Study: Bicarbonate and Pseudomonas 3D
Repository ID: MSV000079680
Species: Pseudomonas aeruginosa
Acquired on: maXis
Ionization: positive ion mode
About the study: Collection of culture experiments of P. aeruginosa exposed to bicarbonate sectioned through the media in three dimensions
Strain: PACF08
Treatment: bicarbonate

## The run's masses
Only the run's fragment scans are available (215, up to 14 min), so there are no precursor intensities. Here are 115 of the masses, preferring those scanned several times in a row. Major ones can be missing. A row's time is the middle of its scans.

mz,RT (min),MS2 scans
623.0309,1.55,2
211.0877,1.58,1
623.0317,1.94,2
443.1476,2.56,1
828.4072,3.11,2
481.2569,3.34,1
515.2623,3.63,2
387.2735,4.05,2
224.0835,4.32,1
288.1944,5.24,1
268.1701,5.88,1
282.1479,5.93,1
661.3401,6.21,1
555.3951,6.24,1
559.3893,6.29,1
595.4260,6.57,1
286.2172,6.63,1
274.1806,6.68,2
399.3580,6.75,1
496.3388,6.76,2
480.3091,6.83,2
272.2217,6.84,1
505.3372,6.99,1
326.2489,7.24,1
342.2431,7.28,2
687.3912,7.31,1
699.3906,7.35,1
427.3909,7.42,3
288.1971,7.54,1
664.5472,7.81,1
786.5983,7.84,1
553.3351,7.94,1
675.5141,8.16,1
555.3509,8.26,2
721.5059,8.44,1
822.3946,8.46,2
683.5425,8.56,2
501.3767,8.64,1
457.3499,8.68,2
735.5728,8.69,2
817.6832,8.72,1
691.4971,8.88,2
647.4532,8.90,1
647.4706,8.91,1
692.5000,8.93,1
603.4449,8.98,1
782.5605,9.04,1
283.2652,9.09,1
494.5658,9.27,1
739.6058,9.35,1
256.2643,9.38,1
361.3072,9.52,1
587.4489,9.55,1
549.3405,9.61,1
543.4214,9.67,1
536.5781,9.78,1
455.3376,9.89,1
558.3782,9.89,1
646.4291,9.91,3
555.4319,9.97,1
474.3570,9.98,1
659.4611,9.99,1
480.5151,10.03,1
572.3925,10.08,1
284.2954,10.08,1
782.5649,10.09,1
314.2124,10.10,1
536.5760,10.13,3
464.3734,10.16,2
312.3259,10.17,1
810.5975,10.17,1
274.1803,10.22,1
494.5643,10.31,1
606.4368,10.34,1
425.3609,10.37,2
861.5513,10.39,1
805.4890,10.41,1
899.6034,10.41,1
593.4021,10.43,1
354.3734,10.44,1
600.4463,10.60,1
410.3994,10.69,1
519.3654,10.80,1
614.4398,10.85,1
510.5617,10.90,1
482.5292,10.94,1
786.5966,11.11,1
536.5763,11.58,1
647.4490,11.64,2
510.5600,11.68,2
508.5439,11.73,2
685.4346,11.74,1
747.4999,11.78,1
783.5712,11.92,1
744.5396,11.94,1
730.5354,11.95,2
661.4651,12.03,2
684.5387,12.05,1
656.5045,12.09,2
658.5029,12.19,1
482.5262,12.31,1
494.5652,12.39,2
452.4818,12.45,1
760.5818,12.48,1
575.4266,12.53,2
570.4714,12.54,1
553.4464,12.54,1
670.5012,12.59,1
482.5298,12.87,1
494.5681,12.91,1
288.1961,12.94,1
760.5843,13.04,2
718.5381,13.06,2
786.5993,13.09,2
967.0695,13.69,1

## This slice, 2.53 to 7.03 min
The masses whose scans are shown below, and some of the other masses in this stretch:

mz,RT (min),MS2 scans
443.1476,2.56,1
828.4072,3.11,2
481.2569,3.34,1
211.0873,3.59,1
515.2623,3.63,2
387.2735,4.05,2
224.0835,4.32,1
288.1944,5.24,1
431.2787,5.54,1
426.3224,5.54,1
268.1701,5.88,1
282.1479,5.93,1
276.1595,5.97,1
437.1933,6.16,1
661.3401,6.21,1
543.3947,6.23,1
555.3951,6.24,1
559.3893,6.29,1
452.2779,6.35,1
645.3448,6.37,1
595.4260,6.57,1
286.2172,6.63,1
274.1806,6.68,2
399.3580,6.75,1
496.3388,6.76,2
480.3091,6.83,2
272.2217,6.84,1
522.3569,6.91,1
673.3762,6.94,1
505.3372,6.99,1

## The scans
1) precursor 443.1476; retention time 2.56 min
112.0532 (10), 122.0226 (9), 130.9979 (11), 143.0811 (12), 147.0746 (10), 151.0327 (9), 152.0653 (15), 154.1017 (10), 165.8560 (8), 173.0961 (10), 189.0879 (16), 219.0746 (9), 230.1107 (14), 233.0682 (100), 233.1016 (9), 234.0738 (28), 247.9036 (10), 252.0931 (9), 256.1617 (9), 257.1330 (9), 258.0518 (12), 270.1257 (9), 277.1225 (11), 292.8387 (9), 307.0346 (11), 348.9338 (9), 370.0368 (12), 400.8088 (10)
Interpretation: Tentatively Pyocyanin, C[n+]1c2ccccc2nc2c([O-])cccc21 (C13H10N2O, [2M+Na]+). This ion alone may not settle the call.
Peak formulas, by exact mass: 277.1225 C19H17O2+; 258.0518 C15H9NNaO2+; 257.1330 C20H17+; 233.0682 C13H10N2NaO+; 173.0961 C12H13O+; 143.0811 C6H11N2O2+; 122.0226 C6H4NO2+

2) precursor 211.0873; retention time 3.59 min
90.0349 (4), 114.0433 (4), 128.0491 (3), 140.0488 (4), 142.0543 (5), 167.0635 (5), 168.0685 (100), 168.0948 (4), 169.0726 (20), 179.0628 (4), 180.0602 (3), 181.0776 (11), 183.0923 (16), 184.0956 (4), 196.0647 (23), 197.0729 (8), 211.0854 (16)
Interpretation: Likely formula C13H10N2O ([M+H]+, ion C13H11N2O+). This scan alone may not settle the call.
Peak formulas, by exact mass: 211.0854 C13H11N2O+ (precursor); 183.0923 C12H11N2+; 168.0685 C11H8N2+•; 140.0488 C10H6N+
Chance of each structure: 0.08 Pyocyanin, C[n+]1c2ccccc2nc2c([O-])cccc21 as [M+H]+; 0.07 C[n+]1c2ccccc2nc2cc(O)ccc21 as [M]+; 0.06 1-Methoxyphenazine, COc1cccc2nc3ccccc3nc12 as [M+H]+; 0.79 other

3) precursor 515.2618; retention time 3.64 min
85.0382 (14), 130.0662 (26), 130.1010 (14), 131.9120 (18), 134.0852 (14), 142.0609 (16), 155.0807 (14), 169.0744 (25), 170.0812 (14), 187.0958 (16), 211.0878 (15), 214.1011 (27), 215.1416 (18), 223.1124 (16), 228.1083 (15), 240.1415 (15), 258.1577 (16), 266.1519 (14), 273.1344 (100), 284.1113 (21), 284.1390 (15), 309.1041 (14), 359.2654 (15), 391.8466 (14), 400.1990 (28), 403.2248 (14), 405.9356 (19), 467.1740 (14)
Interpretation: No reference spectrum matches. No formula scored well. Fragments with one fitting formula: 130.0662 C9H8N+.

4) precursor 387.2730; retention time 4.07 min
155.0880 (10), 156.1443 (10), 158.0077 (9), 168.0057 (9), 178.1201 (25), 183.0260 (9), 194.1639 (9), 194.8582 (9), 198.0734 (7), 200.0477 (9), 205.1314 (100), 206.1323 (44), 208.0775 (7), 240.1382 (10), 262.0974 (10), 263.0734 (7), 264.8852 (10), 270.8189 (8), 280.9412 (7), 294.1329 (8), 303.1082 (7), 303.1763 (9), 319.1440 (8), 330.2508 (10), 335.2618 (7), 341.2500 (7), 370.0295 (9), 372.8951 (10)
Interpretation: Composition C20H36N4NaO2+; not identified further. This scan alone may not settle the call.
Peak formulas, by exact mass: 330.2508 C18H33N3NaO+; 303.1763 C14H24N4NaO2+; 205.1314 C10H18N2NaO+; 178.1201 C9H17NNaO+

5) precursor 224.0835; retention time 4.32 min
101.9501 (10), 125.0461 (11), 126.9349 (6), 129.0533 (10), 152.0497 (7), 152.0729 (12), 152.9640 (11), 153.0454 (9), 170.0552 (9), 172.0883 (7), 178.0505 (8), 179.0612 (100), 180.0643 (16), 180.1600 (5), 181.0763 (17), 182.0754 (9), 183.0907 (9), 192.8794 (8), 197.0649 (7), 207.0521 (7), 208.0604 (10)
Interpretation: Likely formula C13H9N3O ([M+H]+, ion C13H10N3O+). This scan alone may not settle the call.
Peak formulas, by exact mass: 181.0763 C12H9N2+; 179.0612 C12H7N2+; 152.0497 C11H6N+
Chance of each structure for C13H9N3O [M+H]+: 0.33 phenazine-1-carboxamide, NC(=O)c1cccc2nc3ccccc3nc12; 0.67 other

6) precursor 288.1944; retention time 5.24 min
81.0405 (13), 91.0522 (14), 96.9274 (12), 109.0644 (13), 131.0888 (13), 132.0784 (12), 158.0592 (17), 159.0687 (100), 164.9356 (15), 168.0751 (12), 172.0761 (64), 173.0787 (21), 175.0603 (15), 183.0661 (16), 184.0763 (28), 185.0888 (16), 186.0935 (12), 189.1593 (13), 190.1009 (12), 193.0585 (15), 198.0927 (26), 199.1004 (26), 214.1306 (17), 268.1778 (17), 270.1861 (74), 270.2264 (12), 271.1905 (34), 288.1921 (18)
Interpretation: Tentative composition C18H26NO2+.

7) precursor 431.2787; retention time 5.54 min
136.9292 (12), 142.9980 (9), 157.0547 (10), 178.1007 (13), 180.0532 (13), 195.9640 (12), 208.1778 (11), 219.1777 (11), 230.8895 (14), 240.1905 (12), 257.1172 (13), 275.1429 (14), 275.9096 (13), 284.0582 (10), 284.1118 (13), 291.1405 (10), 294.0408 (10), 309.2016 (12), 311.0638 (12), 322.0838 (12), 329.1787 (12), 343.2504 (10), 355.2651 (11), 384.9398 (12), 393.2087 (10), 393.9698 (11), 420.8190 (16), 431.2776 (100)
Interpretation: Tentative composition C24H40NaO5+. This ion alone may not settle the call. Much of the strong signal is not assigned to this ion.

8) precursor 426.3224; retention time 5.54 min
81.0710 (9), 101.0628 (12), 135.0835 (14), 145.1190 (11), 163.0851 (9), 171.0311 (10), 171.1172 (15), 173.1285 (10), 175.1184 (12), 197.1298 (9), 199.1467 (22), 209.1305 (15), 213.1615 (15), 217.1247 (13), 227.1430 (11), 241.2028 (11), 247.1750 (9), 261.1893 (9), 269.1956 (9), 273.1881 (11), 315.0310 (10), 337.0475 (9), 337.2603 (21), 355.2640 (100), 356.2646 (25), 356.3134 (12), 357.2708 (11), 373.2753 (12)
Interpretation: Composition C24H44NO5+; not identified further.
Peak formulas, by exact mass: 373.2753 C24H37O3+; 356.3134 C21H42NO3+; 355.2640 C24H35O2+; 337.2603 C20H35NO3+•; 227.1430 C16H19O+; 209.1305 C16H17+; 199.1467 C15H19+; 171.1172 C13H15+; 81.0710 C6H9+

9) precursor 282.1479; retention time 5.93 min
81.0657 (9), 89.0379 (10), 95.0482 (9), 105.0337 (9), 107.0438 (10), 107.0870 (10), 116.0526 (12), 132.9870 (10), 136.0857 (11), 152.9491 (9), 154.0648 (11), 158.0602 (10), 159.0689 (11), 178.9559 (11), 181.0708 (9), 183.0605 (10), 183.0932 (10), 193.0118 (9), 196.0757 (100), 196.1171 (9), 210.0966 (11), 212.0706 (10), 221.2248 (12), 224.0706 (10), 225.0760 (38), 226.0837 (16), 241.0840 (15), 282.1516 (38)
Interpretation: Likely formula C18H19NO2 ([M+H]+, ion C18H20NO2+).

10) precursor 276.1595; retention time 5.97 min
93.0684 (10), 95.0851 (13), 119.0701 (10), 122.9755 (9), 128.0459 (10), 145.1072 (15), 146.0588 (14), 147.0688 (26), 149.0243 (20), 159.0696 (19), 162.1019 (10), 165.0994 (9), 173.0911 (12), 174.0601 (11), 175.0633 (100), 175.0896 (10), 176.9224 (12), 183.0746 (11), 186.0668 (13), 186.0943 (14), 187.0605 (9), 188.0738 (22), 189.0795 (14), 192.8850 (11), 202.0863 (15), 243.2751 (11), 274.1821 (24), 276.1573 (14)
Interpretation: Likely formula C16H21NO3 ([M+H]+, ion C16H22NO3+).
Peak formulas, by exact mass: 276.1573 C16H22NO3+ (precursor); 202.0863 C12H12NO2+; 189.0795 C11H11NO2+•; 186.0668 C12H10O2+•; 175.0633 C10H9NO2+•; 149.0243 C8H5O3+; 147.0688 C9H9NO+•; 146.0588 C9H8NO+; 119.0701 C5H11O3+; 95.0851 C7H11+; 93.0684 C7H9+

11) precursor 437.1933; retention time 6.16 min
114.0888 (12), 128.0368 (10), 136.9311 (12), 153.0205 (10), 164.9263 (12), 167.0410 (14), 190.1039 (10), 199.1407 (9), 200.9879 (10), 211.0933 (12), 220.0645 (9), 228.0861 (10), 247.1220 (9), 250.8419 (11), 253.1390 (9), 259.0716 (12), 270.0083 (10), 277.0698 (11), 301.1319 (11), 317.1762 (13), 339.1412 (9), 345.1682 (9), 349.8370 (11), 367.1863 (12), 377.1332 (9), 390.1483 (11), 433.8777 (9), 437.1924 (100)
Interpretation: Tentative composition C24H30NaO6+. This scan alone may not settle the call.

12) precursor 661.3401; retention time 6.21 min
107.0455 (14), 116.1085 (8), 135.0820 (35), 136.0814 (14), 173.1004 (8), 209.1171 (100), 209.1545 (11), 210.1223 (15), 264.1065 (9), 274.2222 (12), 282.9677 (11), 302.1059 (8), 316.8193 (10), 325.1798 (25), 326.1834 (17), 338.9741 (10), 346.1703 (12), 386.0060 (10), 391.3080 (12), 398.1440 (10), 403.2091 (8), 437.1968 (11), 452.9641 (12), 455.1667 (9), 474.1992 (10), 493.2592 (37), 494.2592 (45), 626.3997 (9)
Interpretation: Tentative composition C39H49O9+. This scan alone may not settle the call.
Peak formulas, by exact mass: 494.2592 C37H34O+•; 493.2592 C30H37O6+; 474.1992 C29H30O6+•; 455.1667 C25H27O8+; 437.1968 C26H29O6+; 403.2091 C23H31O6+; 346.1703 C27H22+•; 325.1798 C21H25O3+; 209.1545 C13H21O2+; 209.1171 C12H17O3+
Chance of each structure for C39H48O9 [M+H]+: 0.12 CC(C)(c1ccc(OCC(O)CO)cc1)c1ccc(OCC(O)COc2ccc(C(C)(C)c3ccc(OCC(O)CO)cc3)cc2)cc1; 0.06 COC(O)COc1ccc(C(C)(C)c2ccc(OCC(O)COc3ccc(C(C)(C)c4ccc(OCC(O)OC)cc4)cc3)cc2)cc1; 0.82 other

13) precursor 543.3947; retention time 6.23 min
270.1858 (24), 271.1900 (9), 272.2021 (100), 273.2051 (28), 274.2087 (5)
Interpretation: Tentative composition C36H51N2O2+.
Peak formulas, by exact mass: 272.2021 C18H26NO+; 270.1858 C18H24NO+

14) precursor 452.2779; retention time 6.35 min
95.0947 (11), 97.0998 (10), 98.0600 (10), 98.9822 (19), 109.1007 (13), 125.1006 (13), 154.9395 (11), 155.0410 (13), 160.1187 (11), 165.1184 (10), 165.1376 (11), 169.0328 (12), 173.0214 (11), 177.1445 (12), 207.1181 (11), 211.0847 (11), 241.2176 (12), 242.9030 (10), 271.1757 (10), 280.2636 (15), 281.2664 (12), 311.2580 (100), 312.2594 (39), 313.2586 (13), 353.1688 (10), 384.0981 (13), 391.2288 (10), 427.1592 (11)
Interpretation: Fragments are those of a lysophosphatidylethanolamine. Mass fits LPE 16:1, C21H42NO7P, as [M+H]+.
Peak formulas, by exact mass: 311.2580 C19H35O3+; 280.2636 C18H34NO+; 241.2176 C15H29O2+; 211.0847 C10H13NO4+•; 207.1181 C16H15+; 173.0214 C3H10O6P+; 109.1007 C8H13+; 98.0600 C5H8NO+; 97.0998 C7H13+

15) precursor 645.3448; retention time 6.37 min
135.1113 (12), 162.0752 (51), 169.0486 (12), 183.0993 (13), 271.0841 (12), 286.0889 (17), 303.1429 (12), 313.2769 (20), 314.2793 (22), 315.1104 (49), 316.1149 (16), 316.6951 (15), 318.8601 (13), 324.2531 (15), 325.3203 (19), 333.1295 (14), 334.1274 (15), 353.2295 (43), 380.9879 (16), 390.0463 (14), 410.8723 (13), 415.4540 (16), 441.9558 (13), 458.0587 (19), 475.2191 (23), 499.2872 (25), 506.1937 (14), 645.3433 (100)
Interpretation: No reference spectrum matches. No formula scored well. Losses from the precursor: C6H10O4 to 499.2872. Fragments with one fitting formula: 135.1113 C5H15N2O2+.

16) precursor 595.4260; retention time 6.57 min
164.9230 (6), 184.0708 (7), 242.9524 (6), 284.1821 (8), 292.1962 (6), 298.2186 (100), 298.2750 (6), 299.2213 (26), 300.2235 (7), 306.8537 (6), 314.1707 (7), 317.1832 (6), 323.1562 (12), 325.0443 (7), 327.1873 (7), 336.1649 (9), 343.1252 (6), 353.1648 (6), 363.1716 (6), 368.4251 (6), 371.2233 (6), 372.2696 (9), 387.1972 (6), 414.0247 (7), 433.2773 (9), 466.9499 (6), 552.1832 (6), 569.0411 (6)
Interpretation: Tentative composition C40H55N2O2+. This scan alone may not settle the call.

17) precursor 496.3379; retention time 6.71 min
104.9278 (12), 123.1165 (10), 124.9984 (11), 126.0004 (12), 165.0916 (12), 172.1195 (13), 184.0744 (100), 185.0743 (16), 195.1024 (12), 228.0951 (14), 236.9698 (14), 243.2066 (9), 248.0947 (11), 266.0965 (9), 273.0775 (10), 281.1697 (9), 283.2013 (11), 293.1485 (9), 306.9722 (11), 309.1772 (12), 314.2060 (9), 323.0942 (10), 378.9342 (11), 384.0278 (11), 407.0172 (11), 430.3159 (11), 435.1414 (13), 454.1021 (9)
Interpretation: Tentative composition C24H51NO7P+.
Peak formulas, by exact mass: 293.1485 C13H26O5P+; 283.2013 C13H32O4P+; 195.1024 C11H15O3+; 165.0916 C10H13O2+; 124.9984 C2H6O4P+; 123.1165 C9H15+

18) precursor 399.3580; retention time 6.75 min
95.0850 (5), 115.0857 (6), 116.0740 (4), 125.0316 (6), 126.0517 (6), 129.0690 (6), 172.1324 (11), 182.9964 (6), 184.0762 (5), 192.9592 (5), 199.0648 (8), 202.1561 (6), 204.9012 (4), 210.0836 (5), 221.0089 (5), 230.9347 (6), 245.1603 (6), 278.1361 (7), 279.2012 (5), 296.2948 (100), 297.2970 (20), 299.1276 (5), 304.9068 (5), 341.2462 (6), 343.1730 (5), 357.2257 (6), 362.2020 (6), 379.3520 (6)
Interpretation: Likely formula C23H46N2O3 ([M+H]+, ion C23H47N2O3+). Class: Carboxylic acids and derivatives.
Peak formulas, by exact mass: 296.2948 C19H38NO+; 172.1324 C9H18NO2+; 129.0690 C10H9+; 115.0857 C5H11N2O+; 95.0850 C7H11+
Chance of each structure for C23H46N2O3 [M+H]+: 0.49 pendecamaine, CCCCCCCCCCCCCCCC(=O)NCCC[N+](C)(C)CC(=O)[O-]; 0.51 other

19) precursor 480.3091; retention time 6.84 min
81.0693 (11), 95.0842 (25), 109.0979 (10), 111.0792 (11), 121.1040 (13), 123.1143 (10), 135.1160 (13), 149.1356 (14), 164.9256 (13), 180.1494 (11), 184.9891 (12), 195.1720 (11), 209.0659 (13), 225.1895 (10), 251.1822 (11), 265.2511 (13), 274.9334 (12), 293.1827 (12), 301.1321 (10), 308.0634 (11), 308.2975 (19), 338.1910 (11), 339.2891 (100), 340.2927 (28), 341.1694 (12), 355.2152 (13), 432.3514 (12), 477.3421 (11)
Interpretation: Composition C23H47NO7P+; not identified further.

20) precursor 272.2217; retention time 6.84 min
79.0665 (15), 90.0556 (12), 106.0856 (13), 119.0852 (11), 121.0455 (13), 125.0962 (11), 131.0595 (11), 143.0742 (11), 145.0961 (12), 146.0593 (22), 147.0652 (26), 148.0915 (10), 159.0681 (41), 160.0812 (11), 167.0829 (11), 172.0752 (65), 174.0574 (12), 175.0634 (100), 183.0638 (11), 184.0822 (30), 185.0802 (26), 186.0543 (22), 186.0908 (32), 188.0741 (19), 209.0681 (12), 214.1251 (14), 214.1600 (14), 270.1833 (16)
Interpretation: Tentative composition C15H30NO3+. Much of the strong signal is not assigned to this ion.

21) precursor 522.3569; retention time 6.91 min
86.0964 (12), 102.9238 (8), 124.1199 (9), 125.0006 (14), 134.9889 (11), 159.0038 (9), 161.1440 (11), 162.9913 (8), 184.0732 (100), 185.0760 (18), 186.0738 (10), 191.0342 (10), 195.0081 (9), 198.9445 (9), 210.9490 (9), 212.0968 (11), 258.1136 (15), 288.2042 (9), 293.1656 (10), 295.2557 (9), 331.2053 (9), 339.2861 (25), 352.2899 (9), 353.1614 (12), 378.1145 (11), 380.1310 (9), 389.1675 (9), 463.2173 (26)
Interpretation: Tentative composition C26H53NO7P+.
Peak formulas, by exact mass: 339.2861 C21H39O3+; 331.2053 C17H32O4P+; 191.0342 C10H7O4+; 184.0732 C5H15NO4P+; 159.0038 C2H8O6P+; 125.0006 C2H6O4P+; 86.0964 C5H12N+

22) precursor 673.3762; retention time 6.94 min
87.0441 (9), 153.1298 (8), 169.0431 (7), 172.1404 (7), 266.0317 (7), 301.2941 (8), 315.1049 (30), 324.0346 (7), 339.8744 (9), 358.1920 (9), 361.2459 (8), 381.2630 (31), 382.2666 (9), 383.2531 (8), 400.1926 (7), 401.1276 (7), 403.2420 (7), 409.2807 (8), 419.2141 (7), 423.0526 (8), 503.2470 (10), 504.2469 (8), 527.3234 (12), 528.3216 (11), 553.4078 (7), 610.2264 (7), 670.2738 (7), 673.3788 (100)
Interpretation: Tentative composition C32H58NaO13+.
Peak formulas, by exact mass: 673.3788 C32H58NaO13+ (precursor); 527.3234 C28H47O9+; 419.2141 C16H35O12+; 409.2807 C20H41O8+; 403.2420 C22H36NaO5+; 87.0441 C4H7O2+
Chance of each structure for C32H58O13 [M+Na]+: 0.38 Rha-Rha-C10-C10, CCCCCCCC(CC(=O)O)OC(=O)CC(CCCCCCC)OC1OC(C)C(O)C(O)C1OC1OC(C)C(O)C(O)C1O; 0.07 CCCCCCCC(CC(=O)O)OC(=O)CC(CCCCCCC)OC1OC(C)C(O)C(OC2OC(C)C(O)C(O)C2O)C1O; 0.06 CCCCCC(C)C(CC(=O)O)OC(=O)CC(OC1OC(C)C(O)C(O)C1OC1OC(C)C(O)C(O)C1O)C(C)CCCCC; 0.49 other

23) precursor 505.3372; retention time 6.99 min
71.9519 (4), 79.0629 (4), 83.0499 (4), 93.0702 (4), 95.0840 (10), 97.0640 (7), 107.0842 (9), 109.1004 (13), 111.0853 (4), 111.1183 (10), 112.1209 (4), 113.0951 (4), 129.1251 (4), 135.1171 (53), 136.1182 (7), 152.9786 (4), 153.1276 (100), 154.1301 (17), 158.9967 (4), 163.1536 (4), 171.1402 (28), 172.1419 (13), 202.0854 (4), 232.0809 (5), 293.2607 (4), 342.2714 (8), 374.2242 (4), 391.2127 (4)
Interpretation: Tentatively Rha-C10-C10, CCCCCCCC(CC(=O)O)OC(=O)CC(CCCCCCC)OC1OC(C)C(O)C(O)C1O or a related isomer (C26H48O9, [M+H]+). This scan alone may not settle the call.
Peak formulas, by exact mass: 153.1276 C10H17O+; 135.1171 C10H15+; 113.0951 C7H13O+; 109.1004 C8H13+; 107.0842 C8H11+; 97.0640 C6H9O+
Chance of each structure for C26H48O9 [M+H]+: 0.38 Rha-C10-C10, CCCCCCCC(CC(=O)O)OC(=O)CC(CCCCCCC)OC1OC(C)C(O)C(O)C1O; 0.62 other

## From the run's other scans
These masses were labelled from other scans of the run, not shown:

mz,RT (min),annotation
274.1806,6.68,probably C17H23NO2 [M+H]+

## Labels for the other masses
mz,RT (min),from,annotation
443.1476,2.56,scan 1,"tentatively Pyocyanin, C13H10N2O [2M+Na]+"
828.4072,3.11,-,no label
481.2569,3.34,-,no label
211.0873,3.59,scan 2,probably C13H10N2O [M+H]+
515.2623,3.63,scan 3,no label
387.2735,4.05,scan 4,probably C20H36N4NaO2+
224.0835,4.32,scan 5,probably C13H9N3O [M+H]+
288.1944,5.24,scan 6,tentatively C18H26NO2+
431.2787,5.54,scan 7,tentatively C24H40NaO5+ (the spectrum may be mixed)
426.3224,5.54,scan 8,C24H44NO5+
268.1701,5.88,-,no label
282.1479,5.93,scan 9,probably C18H19NO2 [M+H]+
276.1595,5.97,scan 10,probably C16H21NO3 [M+H]+
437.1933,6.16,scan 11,tentatively C24H30NaO6+
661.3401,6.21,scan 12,tentatively C39H49O9+
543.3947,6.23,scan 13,tentatively C36H51N2O2+
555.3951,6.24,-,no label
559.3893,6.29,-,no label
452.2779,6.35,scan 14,"LPE 16:1, C21H42NO7P [M+H]+"
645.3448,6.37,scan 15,no label
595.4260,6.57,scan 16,tentatively C40H55N2O2+
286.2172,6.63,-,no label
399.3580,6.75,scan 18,probably C23H46N2O3 [M+H]+
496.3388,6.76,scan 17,tentatively C24H51NO7P+
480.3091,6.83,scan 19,probably C23H47NO7P+
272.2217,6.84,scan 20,tentatively C15H30NO3+ (the spectrum may be mixed)
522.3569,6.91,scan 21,tentatively C26H53NO7P+
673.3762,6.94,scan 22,tentatively C32H58NaO13+
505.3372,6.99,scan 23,"tentatively Rha-C10-C10 or an isomer, C26H48O9 [M+H]+"